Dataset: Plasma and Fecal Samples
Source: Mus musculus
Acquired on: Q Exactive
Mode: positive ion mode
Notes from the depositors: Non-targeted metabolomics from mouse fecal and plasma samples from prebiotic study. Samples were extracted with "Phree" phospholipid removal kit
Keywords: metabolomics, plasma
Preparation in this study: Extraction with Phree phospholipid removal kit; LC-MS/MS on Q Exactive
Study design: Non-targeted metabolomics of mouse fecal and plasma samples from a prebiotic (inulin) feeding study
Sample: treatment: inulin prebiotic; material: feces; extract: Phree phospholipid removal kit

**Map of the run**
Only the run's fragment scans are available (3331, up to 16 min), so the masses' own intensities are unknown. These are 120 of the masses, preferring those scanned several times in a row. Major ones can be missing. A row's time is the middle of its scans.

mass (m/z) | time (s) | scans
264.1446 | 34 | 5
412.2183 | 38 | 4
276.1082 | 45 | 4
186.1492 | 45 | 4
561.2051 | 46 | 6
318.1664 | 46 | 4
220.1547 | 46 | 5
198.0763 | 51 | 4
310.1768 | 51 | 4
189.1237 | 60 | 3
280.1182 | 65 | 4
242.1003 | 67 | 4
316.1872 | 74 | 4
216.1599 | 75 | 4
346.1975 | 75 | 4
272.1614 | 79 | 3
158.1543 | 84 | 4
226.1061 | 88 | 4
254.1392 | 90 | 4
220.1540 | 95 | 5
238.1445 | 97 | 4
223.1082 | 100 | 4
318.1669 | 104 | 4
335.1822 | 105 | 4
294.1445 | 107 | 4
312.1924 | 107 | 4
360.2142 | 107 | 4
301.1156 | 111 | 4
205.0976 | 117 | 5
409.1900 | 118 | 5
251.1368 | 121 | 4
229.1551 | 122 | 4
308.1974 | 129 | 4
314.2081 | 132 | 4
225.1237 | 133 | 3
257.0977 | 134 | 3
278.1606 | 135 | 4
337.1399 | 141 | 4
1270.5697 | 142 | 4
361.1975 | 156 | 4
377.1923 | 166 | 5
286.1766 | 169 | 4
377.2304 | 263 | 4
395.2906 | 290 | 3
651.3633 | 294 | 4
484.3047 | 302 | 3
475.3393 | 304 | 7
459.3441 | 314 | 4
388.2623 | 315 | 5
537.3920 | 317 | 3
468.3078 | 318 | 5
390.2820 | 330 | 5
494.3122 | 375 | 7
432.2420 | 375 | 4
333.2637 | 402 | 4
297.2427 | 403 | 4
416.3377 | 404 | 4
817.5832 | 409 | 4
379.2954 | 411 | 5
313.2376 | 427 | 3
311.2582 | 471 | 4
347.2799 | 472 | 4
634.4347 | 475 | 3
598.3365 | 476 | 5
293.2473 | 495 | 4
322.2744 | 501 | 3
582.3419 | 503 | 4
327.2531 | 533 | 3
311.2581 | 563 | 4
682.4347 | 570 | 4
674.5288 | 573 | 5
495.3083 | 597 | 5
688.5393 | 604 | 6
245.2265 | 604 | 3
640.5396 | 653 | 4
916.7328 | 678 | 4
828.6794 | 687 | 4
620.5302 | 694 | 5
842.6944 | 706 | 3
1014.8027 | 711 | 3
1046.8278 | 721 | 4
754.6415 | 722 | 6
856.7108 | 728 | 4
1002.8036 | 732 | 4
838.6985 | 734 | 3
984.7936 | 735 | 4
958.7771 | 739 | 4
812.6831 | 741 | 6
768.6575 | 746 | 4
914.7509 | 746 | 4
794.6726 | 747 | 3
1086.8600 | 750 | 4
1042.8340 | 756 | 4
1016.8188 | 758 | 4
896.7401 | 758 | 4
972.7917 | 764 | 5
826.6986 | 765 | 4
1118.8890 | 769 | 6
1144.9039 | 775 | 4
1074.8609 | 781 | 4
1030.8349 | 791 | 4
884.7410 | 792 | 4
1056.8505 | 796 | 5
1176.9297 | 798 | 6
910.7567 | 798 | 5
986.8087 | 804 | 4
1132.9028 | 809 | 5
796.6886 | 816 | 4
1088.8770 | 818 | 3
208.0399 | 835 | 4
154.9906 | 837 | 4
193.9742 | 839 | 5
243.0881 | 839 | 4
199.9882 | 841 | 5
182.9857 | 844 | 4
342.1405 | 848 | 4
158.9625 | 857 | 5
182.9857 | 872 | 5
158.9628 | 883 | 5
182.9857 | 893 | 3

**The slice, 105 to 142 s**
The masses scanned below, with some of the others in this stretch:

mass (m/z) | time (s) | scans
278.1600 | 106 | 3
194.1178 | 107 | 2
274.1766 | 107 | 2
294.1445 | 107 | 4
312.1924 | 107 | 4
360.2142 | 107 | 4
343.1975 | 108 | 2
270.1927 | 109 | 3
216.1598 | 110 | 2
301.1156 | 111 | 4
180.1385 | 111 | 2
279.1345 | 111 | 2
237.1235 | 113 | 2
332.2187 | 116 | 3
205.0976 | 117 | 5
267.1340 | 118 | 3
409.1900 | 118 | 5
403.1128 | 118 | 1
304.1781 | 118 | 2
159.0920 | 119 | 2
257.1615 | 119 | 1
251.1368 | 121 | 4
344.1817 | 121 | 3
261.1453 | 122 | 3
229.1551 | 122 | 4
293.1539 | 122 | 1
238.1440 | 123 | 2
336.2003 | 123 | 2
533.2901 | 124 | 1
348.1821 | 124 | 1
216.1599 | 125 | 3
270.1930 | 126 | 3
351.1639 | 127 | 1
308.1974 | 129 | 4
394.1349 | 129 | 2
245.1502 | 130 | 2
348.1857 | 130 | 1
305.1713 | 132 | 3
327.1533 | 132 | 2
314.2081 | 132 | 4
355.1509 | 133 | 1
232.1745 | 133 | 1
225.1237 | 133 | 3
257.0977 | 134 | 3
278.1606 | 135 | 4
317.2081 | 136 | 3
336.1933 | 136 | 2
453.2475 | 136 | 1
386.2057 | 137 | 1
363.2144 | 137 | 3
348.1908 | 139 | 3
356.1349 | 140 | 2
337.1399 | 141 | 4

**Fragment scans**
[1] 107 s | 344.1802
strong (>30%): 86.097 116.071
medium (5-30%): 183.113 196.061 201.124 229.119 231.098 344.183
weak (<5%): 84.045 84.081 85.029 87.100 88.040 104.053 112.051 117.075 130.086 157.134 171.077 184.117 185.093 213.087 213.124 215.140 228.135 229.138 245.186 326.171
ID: Likely formula C15H25N3O6 ([M+H]+, ion C15H26N3O6+). Estimated probability 0.99. Likely class: Polypeptides.
Candidates for C15H25N3O6 [M+H]+, with the chance of each: Ile-Asp-Pro, CCC(C)C(N)C(=O)NC(CC(=O)O)C(=O)N1CCCC1C(=O)O 0.18 | Leu-Asp-Pro, CC(C)CC(N)C(=O)NC(CC(=O)O)C(=O)N1CCCC1C(=O)O 0.17 | something else 0.65
Assigned peaks: 344.183 C15H26N3O6+ precursor | 231.098 C9H15N2O5+ (C6H11NO lost) | 229.119 C10H17N2O4+ (C5H9NO2 lost) | 215.140 C10H19N2O3+ (C5H7NO3 lost) | 213.087 C9H13N2O4+ (C6H13NO2 lost) | 201.124 C9H17N2O3+ (C6H9NO3 lost) | 196.061 C9H10NO4+ (C6H16N2O2 lost) | 183.113 C9H15N2O2+ (C6H11NO4 lost) | 116.071 C5H10NO2+ | 86.097 C5H12N+ | 84.081 C5H10N+

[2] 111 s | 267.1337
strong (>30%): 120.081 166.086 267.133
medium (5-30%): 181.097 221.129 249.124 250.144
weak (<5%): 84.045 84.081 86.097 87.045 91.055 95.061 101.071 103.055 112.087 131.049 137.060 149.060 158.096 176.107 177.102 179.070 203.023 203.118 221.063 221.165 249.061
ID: [M+H]+ of C13H18N2O4; probably H-Thr-Phe-OH, CC(O)C(N)C(=O)NC(Cc1ccccc1)C(=O)O or a near isomer. Estimated probability 0.85. Likely class: Carboxylic acids and derivatives.
Assigned peaks: 267.133 C13H19N2O4+ precursor | 249.124 C13H17N2O3+ (H2O lost) | 221.129 C12H17N2O2+ (CH2O2 lost) | 181.097 C9H13N2O2+ (C4H6O2 lost) | 166.086 C9H12NO2+ (C4H7NO2 lost) | 137.060 C8H9O2+ (C5H10N2O2 lost) | 120.081 C8H10N+ (C5H9NO4 lost) | 101.071 C4H9N2O+ (C9H10O3 lost) | 84.045 C4H6NO+ (C9H13NO3 lost)

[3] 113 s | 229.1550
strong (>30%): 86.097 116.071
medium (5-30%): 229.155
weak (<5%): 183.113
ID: [M+H]+ of C11H20N2O3; a weak lead is H-Ile-Pro-OH, CCC(C)C(N)C(=O)N1CCCC1C(=O)O or something close to it. Estimated probability 0.53. Likely class: Carboxylic acids and derivatives.
Candidates for C11H20N2O3 [M+H]+, with the chance of each: H-Ile-Pro-OH, CCC(C)C(N)C(=O)N1CCCC1C(=O)O 0.43 | Leucylproline, CC(C)CC(N)C(=O)N1CCCC1C(=O)O 0.24 | something else 0.33
Assigned peaks: 229.155 C11H21N2O3+ precursor | 116.071 C5H10NO2+ (C6H11NO lost) | 86.097 C5H12N+ (C6H9NO3 lost)

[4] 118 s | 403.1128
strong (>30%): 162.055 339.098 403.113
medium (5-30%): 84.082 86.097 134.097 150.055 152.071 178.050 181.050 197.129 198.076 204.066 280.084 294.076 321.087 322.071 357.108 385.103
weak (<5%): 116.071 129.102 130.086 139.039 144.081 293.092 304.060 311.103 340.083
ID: Likely formula C19H18N2O8 ([M+H]+, ion C19H19N2O8+). Estimated probability 0.75. Likely class: Carboxylic acids and derivatives.
Assigned peaks: 403.113 C19H19N2O8+ precursor | 385.103 C19H17N2O7+ (H2O lost) | 357.108 C18H17N2O6+ (CH2O2 lost) | 339.098 C18H15N2O5+ (CH2O2 + H2O lost) | 322.071 C18H12NO5+ | 321.087 C18H13N2O4+ | 294.076 C17H12NO4+ (C2H7NO4 lost) | 280.084 C16H12N2O3+• | 204.066 C11H10NO3+ (C8H9NO5 lost) | 198.076 C9H12NO4+ | 181.050 C9H9O4+ | 178.050 C9H8NO3+ | 162.055 C9H8NO2+ | 152.071 C8H10NO2+ | 150.055 C8H8NO2+ | 134.097 C9H12N+ | 86.097 C5H12N+ | 84.082 C5H10N+

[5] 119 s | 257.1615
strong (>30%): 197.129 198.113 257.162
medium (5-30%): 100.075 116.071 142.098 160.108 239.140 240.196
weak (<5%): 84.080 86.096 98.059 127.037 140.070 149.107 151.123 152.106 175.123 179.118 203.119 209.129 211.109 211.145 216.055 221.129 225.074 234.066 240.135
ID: Composition C11H21N4O3+; not identified further. Estimated probability 0.92. Likely class: Carboxylic acids and derivatives. This scan alone may not settle the call.
Assigned peaks: 257.162 C11H21N4O3+ precursor | 198.113 C10H16NO3+ (CH5N3 lost) | 197.129 C10H17N2O2+ (CH4N2O lost) | 160.108 C6H14N3O2+ (C5H7NO lost) | 142.098 C6H12N3O+ (C5H9NO2 lost) | 116.071 C5H10NO2+ (C6H11N3O lost) | 100.075 C5H10NO+ (C6H11N3O2 lost)

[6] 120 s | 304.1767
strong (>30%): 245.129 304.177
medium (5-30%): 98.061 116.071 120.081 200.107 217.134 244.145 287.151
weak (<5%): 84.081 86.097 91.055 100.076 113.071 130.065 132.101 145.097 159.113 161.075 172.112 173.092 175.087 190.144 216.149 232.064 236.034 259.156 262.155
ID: [M+H]+ of C15H21N5O2; probably N=C(N)NCCCC1NC(=O)C(Cc2ccccc2)NC1=O or a near isomer. Estimated probability 0.74. Likely class: Carboxylic acids and derivatives.
Assigned peaks: 304.177 C15H22N5O2+ precursor | 287.151 C15H19N4O2+ (NH3 lost) | 245.129 C14H17N2O2+ (CH5N3 lost) | 244.145 C14H18N3O+ (CH4N2O lost) | 217.134 C13H17N2O+ (C2H5N3O lost) | 200.107 C13H14NO+ (C2H8N4O lost) | 120.081 C8H10N+ (C7H12N4O2 lost) | 116.071 C5H10NO2+ (C10H12N4 lost) | 113.071 C5H9N2O+ (C10H13N3O lost) | 98.061 C5H8NO+

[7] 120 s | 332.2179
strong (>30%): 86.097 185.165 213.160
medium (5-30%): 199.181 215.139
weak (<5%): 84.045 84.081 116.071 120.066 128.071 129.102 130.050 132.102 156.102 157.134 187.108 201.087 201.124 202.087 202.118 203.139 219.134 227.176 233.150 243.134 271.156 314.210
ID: [M+H]+ of C15H29N3O5; a weak lead is Leu-Val-Thr, CC(C)CC(N)C(=O)NC(C(=O)NC(C(=O)O)C(C)O)C(C)C or something close to it. Estimated probability 0.50. Likely class: Polypeptides.
Candidates for C15H29N3O5 [M+H]+, with the chance of each: Leu-Val-Thr, CC(C)CC(N)C(=O)NC(C(=O)NC(C(=O)O)C(C)O)C(C)C 0.09 | Val-Leu-Thr, CC(C)CC(NC(=O)C(N)C(C)C)C(=O)NC(C(=O)O)C(C)O 0.05 | Ile-Val-Thr, CCC(C)C(N)C(=O)NC(C(=O)NC(C(=O)O)C(C)O)C(C)C 0.04 | something else 0.82
Assigned peaks: 314.210 C15H28N3O4+ (H2O lost) | 219.134 C9H19N2O4+ (C6H11NO lost) | 215.139 C10H19N2O3+ (C5H11NO2 lost) | 213.160 C11H21N2O2+ (C4H9NO3 lost) | 201.124 C9H17N2O3+ (C6H13NO2 lost) | 199.181 C11H23N2O+ (C4H7NO4 lost) | 185.165 C10H21N2O+ (C5H9NO4 lost) | 120.066 C4H10NO3+ | 86.097 C5H12N+ | 84.081 C5H10N+

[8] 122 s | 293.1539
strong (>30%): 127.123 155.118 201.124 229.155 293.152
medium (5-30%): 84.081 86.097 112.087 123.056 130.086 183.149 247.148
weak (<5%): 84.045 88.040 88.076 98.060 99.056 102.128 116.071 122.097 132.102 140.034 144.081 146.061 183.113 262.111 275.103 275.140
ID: Tentative formulas, best first: C12H25N2O4S+ 0.83. If right, neutral C12H24N2O4S, [M+H]+. Under C12H25N2O4S+: fragments: 247.148 C11H23N2O2S+, 229.155 C11H21N2O3+, 201.124 C9H17N2O3+, 183.149 C10H19N2O+, 155.118 C8H15N2O+, 130.086 C6H12NO2+, 127.123 C7H15N2+, 123.056 C6H7N2O+, 122.097 C8H12N+, 116.071 C5H10NO2+, 102.128 C6H16N+, 99.056 C4H7N2O+, 88.076 C4H10NO+, 86.097 C5H12N+, 84.081 C5H10N+, 84.045 C4H6NO+.

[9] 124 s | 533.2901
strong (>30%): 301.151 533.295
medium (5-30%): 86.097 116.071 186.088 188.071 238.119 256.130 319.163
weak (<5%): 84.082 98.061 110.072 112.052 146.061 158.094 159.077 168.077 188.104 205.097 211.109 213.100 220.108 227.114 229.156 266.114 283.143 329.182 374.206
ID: By mass alone: 116.071 C5H10NO2+, 86.097 C5H12N+.

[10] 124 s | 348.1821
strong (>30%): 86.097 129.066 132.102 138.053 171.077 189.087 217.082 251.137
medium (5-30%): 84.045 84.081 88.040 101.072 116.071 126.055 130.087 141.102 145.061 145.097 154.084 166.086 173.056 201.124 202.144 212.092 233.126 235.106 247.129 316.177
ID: By mass alone: 145.097 C6H13N2O2+, 145.061 C5H9N2O3+, 130.087 C6H12NO2+, 129.066 C5H9N2O2+, 126.055 C6H8NO2+, 116.071 C5H10NO2+, 101.072 C4H9N2O+, 88.040 C3H6NO2+, 86.097 C5H12N+, 84.081 C5H10N+, 84.045 C4H6NO+. Commonly read as 86.097 (leucine or isoleucine immonium), 84.081 (lysine or pipecolate immonium), though other structures fit.

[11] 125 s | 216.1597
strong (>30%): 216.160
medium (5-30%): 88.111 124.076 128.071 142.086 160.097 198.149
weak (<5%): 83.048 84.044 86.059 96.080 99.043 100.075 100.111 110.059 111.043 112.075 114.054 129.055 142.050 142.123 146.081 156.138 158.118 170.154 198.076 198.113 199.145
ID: Likely formula C11H21NO3 ([M+H]+, ion C11H22NO3+). Estimated probability 0.75.
Assigned peaks: 216.160 C11H22NO3+ precursor | 198.149 C11H20NO2+ (H2O lost) | 170.154 C10H20NO+ (CH2O2 lost) | 160.097 C7H14NO3+ (C4H8 lost) | 158.118 C8H16NO2+ (C3H6O lost) | 156.138 C9H18NO+ (C2H4O2 lost) | 146.081 C6H12NO3+ (C5H10 lost) | 142.123 C8H16NO+ (C3H6O2 lost) | 142.086 C7H12NO2+ (C4H10O lost) | 129.055 C6H9O3+ (C5H13N lost) | 128.071 C6H10NO2+ (C5H12O lost)

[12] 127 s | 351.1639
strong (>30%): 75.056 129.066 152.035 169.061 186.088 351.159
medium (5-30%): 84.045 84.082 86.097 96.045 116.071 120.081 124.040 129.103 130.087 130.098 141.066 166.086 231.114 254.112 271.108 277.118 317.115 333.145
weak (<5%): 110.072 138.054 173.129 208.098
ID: By mass alone: 169.061 C7H9N2O3+, 141.066 C6H9N2O2+, 130.087 C6H12NO2+, 129.103 C6H13N2O+, 129.066 C5H9N2O2+, 124.040 C6H6NO2+, 120.081 C8H10N+, 116.071 C5H10NO2+, 96.045 C5H6NO+, 86.097 C5H12N+, 84.082 C5H10N+, 84.045 C4H6NO+, 75.056 C2H7N2O+. Commonly read as 120.081 (phenylalanine immonium), 84.082 (lysine or pipecolate immonium), 84.045 (glutamate or glutamine fragment), though other structures fit.

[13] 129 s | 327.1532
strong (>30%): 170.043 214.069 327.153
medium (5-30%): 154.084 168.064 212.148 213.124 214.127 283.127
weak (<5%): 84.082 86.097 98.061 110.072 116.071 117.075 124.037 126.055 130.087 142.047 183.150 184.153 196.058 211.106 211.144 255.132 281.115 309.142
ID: Likely formula C13H24N2O6 ([M+Na]+, ion C13H24N2NaO6+). Estimated probability 0.73.
Assigned peaks: 327.153 C13H24N2NaO6+ precursor | 283.127 C11H20N2NaO5+ (C2H4O lost) | 255.132 C10H20N2NaO4+ (C3H4O2 lost) | 214.069 C7H13NNaO5+ (C6H11NO lost) | 213.124 C10H17N2O3+ (C3H7NaO3 lost) | 211.106 C8H16N2NaO3+ (C5H8O3 lost) | 170.043 C5H9NNaO4+ (C8H15NO2 lost) | 168.064 C6H11NNaO3+ (C7H13NO3 lost) | 154.084 C6H13NNaO2+ (C7H11NO4 lost) | 116.071 C5H10NO2+ | 86.097 C5H12N+ | 84.082 C5H10N+

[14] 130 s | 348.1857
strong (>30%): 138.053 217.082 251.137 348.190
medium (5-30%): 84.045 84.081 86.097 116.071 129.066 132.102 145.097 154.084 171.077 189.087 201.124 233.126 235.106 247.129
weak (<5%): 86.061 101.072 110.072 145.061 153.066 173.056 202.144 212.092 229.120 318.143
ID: By mass alone: 145.097 C6H13N2O2+, 145.061 C5H9N2O3+, 132.102 C6H14NO2+, 129.066 C5H9N2O2+, 116.071 C5H10NO2+, 101.072 C4H9N2O+, 86.097 C5H12N+, 86.061 C4H8NO+, 84.081 C5H10N+, 84.045 C4H6NO+. Commonly read as 86.097 (leucine or isoleucine immonium), though other structures fit.

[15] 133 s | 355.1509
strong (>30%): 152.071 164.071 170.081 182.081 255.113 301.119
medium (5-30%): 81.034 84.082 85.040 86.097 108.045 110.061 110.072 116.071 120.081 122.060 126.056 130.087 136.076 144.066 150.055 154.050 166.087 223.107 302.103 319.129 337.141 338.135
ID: Likely formula C16H22N2O7 ([M+H]+, ion C16H23N2O7+). Estimated probability 0.78.
Assigned peaks: 337.141 C16H21N2O6+ (H2O lost) | 319.129 C16H19N2O5+ (2 H2O lost) | 302.103 C16H16NO5+ (2 H2O + NH3 lost) | 301.119 C16H17N2O4+ (3 H2O lost) | 255.113 C15H15N2O2+ | 223.107 C11H15N2O3+ (C5H8O4 lost) | 182.081 C9H12NO3+ (C7H11NO4 lost) | 170.081 C8H12NO3+ (C8H11NO4 lost) | 166.087 C9H12NO2+ (C7H11NO5 lost) | 164.071 C9H10NO2+ (C7H13NO5 lost) | 154.050 C7H8NO3+ | 152.071 C8H10NO2+ | 150.055 C8H8NO2+ | 144.066 C6H10NO3+ | 136.076 C8H10NO+ | 130.087 C6H12NO2+ | 126.056 C6H8NO2+ | 122.060 C7H8NO+ | 120.081 C8H10N+ | 116.071 C5H10NO2+ | 110.061 C6H8NO+ | 108.045 C6H6NO+ | 86.097 C5H12N+ | 85.040 C3H5N2O+ | 84.082 C5H10N+ | 81.034 C5H5O+

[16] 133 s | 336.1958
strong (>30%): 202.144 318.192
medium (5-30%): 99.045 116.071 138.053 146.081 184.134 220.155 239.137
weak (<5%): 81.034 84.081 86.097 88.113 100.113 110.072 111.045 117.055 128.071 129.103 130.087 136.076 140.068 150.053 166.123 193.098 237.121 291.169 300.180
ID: By mass alone: 146.081 C6H12NO3+, 116.071 C5H10NO2+, 99.045 C5H7O2+.

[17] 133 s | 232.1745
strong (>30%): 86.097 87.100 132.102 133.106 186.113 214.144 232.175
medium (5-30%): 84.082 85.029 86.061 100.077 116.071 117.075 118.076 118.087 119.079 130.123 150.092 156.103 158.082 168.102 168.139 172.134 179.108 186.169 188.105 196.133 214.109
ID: Likely formula C11H22N2O3 ([M+H]+, ion C11H23N2O3+). What was isolated is the M+1 isotope of that ion. Estimated probability 0.79.

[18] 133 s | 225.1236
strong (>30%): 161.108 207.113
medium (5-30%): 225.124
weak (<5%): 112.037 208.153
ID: Likely formula C11H16N2O3 ([M+H]+, ion C11H17N2O3+). Estimated probability 0.89.
Assigned peaks: 225.124 C11H17N2O3+ precursor | 207.113 C11H15N2O2+ (H2O lost) | 161.108 C10H13N2+ (CH2O2 + H2O lost)

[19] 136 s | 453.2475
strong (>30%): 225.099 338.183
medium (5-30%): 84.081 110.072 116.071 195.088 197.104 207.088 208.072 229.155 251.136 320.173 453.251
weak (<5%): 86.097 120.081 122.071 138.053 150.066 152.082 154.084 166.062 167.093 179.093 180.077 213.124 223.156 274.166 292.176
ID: By mass alone: 116.071 C5H10NO2+, 84.081 C5H10N+.

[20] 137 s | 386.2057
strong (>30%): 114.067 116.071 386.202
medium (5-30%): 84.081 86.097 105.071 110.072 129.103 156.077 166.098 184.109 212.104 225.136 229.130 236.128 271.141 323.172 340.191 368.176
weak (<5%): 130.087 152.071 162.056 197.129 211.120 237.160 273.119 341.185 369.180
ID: Likely formula C16H27N5O6 ([M+H]+, ion C16H28N5O6+). Estimated probability 0.81. Likely class: Carboxylic acids and derivatives.
Assigned peaks: 386.202 C16H28N5O6+ precursor | 341.185 C15H25N4O5+ (CH3NO lost) | 323.172 C15H23N4O4+ (CH5NO2 lost) | 273.119 C10H17N4O5+ (C6H11NO lost) | 271.141 C11H19N4O4+ (C5H9NO2 lost) | 237.160 C13H21N2O2+ (C3H7N3O4 lost) | 236.128 C13H18NO3+ (C3H10N4O3 lost) | 229.130 C9H17N4O3+ (C7H11NO3 lost) | 212.104 C9H14N3O3+ (C7H14N2O3 lost) | 211.120 C9H15N4O2+ (C7H13NO4 lost) | 197.129 C10H17N2O2+ (C6H11N3O4 lost) | 184.109 C8H14N3O2+ | 166.098 C8H12N3O+ | 162.056 C9H8NO2+ | 156.077 C6H10N3O2+ | 152.071 C8H10NO2+ | 130.087 C6H12NO2+ | 129.103 C6H13N2O+ | 116.071 C5H10NO2+ | 114.067 C4H8N3O+ | 110.072 C5H8N3+ | 105.071 C8H9+ | 86.097 C5H12N+ | 84.081 C5H10N+

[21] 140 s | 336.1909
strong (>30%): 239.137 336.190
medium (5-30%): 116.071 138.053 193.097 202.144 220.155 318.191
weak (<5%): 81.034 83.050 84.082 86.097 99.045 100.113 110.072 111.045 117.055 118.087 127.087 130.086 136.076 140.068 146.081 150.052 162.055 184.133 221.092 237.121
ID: Tentative composition C15H27N3NaO4+. Estimated probability 0.63.
Assigned peaks: 336.190 C15H27N3NaO4+ precursor | 239.137 C10H20N2NaO3+ (C5H7NO lost) | 220.155 C10H22NO4+ (C5H5N2Na lost) | 202.144 C10H20NO3+ (C5H7N2NaO lost) | 193.097 C10H13N2O2+ | 184.133 C10H18NO2+ (C5H9N2NaO2 lost) | 146.081 C6H12NO3+ (C9H15N2NaO lost) | 140.068 C5H11NNaO2+ (C10H16N2O2 lost) | 138.053 C5H9NNaO2+ (C10H18N2O2 lost) | 136.076 C8H10NO+ | 116.071 C5H10NO2+ | 111.045 C6H7O2+ | 99.045 C5H7O2+ | 86.097 C5H12N+ | 84.082 C5H10N+

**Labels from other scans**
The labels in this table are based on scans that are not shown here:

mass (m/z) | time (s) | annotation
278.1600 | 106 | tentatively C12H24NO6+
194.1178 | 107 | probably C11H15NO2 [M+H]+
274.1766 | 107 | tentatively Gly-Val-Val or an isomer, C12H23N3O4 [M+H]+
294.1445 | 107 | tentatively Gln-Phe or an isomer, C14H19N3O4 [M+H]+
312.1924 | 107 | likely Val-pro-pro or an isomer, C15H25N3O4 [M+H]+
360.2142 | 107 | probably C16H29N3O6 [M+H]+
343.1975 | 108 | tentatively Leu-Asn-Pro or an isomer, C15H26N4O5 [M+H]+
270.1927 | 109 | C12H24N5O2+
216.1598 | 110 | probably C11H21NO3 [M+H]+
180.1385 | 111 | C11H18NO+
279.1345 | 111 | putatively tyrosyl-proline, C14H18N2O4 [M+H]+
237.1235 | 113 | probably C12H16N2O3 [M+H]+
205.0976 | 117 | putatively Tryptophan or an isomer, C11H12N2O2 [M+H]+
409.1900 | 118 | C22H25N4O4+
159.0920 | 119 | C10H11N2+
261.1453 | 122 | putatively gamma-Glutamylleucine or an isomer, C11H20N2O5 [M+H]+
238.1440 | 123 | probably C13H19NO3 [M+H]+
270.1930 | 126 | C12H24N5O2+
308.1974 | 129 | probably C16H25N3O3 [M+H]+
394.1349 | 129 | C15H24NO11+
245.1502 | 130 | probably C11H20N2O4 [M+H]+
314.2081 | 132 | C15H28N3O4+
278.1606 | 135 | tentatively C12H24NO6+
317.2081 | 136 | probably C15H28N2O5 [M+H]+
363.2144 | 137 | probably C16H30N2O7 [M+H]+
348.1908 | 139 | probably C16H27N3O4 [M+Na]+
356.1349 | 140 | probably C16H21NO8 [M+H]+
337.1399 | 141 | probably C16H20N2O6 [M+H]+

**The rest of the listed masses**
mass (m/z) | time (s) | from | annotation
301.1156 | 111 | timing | probably [M+Na]+ of the molecule that gives 279.1345 (putatively tyrosyl-proline)
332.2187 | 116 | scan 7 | tentatively Leu-Val-Thr or an isomer, C15H29N3O5 [M+H]+
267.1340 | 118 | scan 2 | likely H-Thr-Phe-OH or an isomer, C13H18N2O4 [M+H]+
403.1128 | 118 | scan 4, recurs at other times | probably C19H18N2O8 [M+H]+ (perhaps background, or a peak's tail)
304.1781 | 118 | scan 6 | likely N=C(N)NCCCC1NC(=O)C(Cc2ccccc2)NC1=O or an isomer, C15H21N5O2 [M+H]+
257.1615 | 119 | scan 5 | probably C11H21N4O3+
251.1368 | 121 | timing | probably [M+Na]+ of the molecule that gives 229.1551 (tentatively H-Ile-Pro-OH or an isomer)
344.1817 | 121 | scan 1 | probably C15H25N3O6 [M+H]+
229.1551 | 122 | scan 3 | tentatively H-Ile-Pro-OH or an isomer, C11H20N2O3 [M+H]+
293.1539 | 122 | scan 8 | not assigned
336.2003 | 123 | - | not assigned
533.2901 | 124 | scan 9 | not assigned
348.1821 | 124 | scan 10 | not assigned
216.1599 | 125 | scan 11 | probably C11H21NO3 [M+H]+
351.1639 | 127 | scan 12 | not assigned
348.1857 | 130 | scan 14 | not assigned
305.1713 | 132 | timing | probably [M+H]+ of the molecule that gives 327.1533 (C13H24N2O6)
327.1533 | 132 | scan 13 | probably C13H24N2O6 [M+Na]+
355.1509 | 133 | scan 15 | probably C16H22N2O7 [M+H]+
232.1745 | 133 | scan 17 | perhaps an isotope peak of C11H23N2O3+
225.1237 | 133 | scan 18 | probably C11H16N2O3 [M+H]+
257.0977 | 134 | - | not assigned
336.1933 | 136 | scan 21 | tentatively C15H27N3NaO4+
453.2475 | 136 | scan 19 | not assigned
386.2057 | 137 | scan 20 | probably C16H27N5O6 [M+H]+

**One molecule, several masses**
- At 111 s, 2 masses probably come from one molecule, putatively tyrosyl-proline (C14H18N2O4): 279.1345 [M+H]+ and 301.1156 [M+Na]+.
- At 122 s, 2 masses probably come from one molecule, tentatively H-Ile-Pro-OH or an isomer (C11H20N2O3): 229.1551 [M+H]+ and 251.1368 [M+Na]+.
- At 132 s, 2 masses probably come from one molecule, C13H24N2O6: 327.1533 [M+Na]+ and 305.1713 [M+H]+.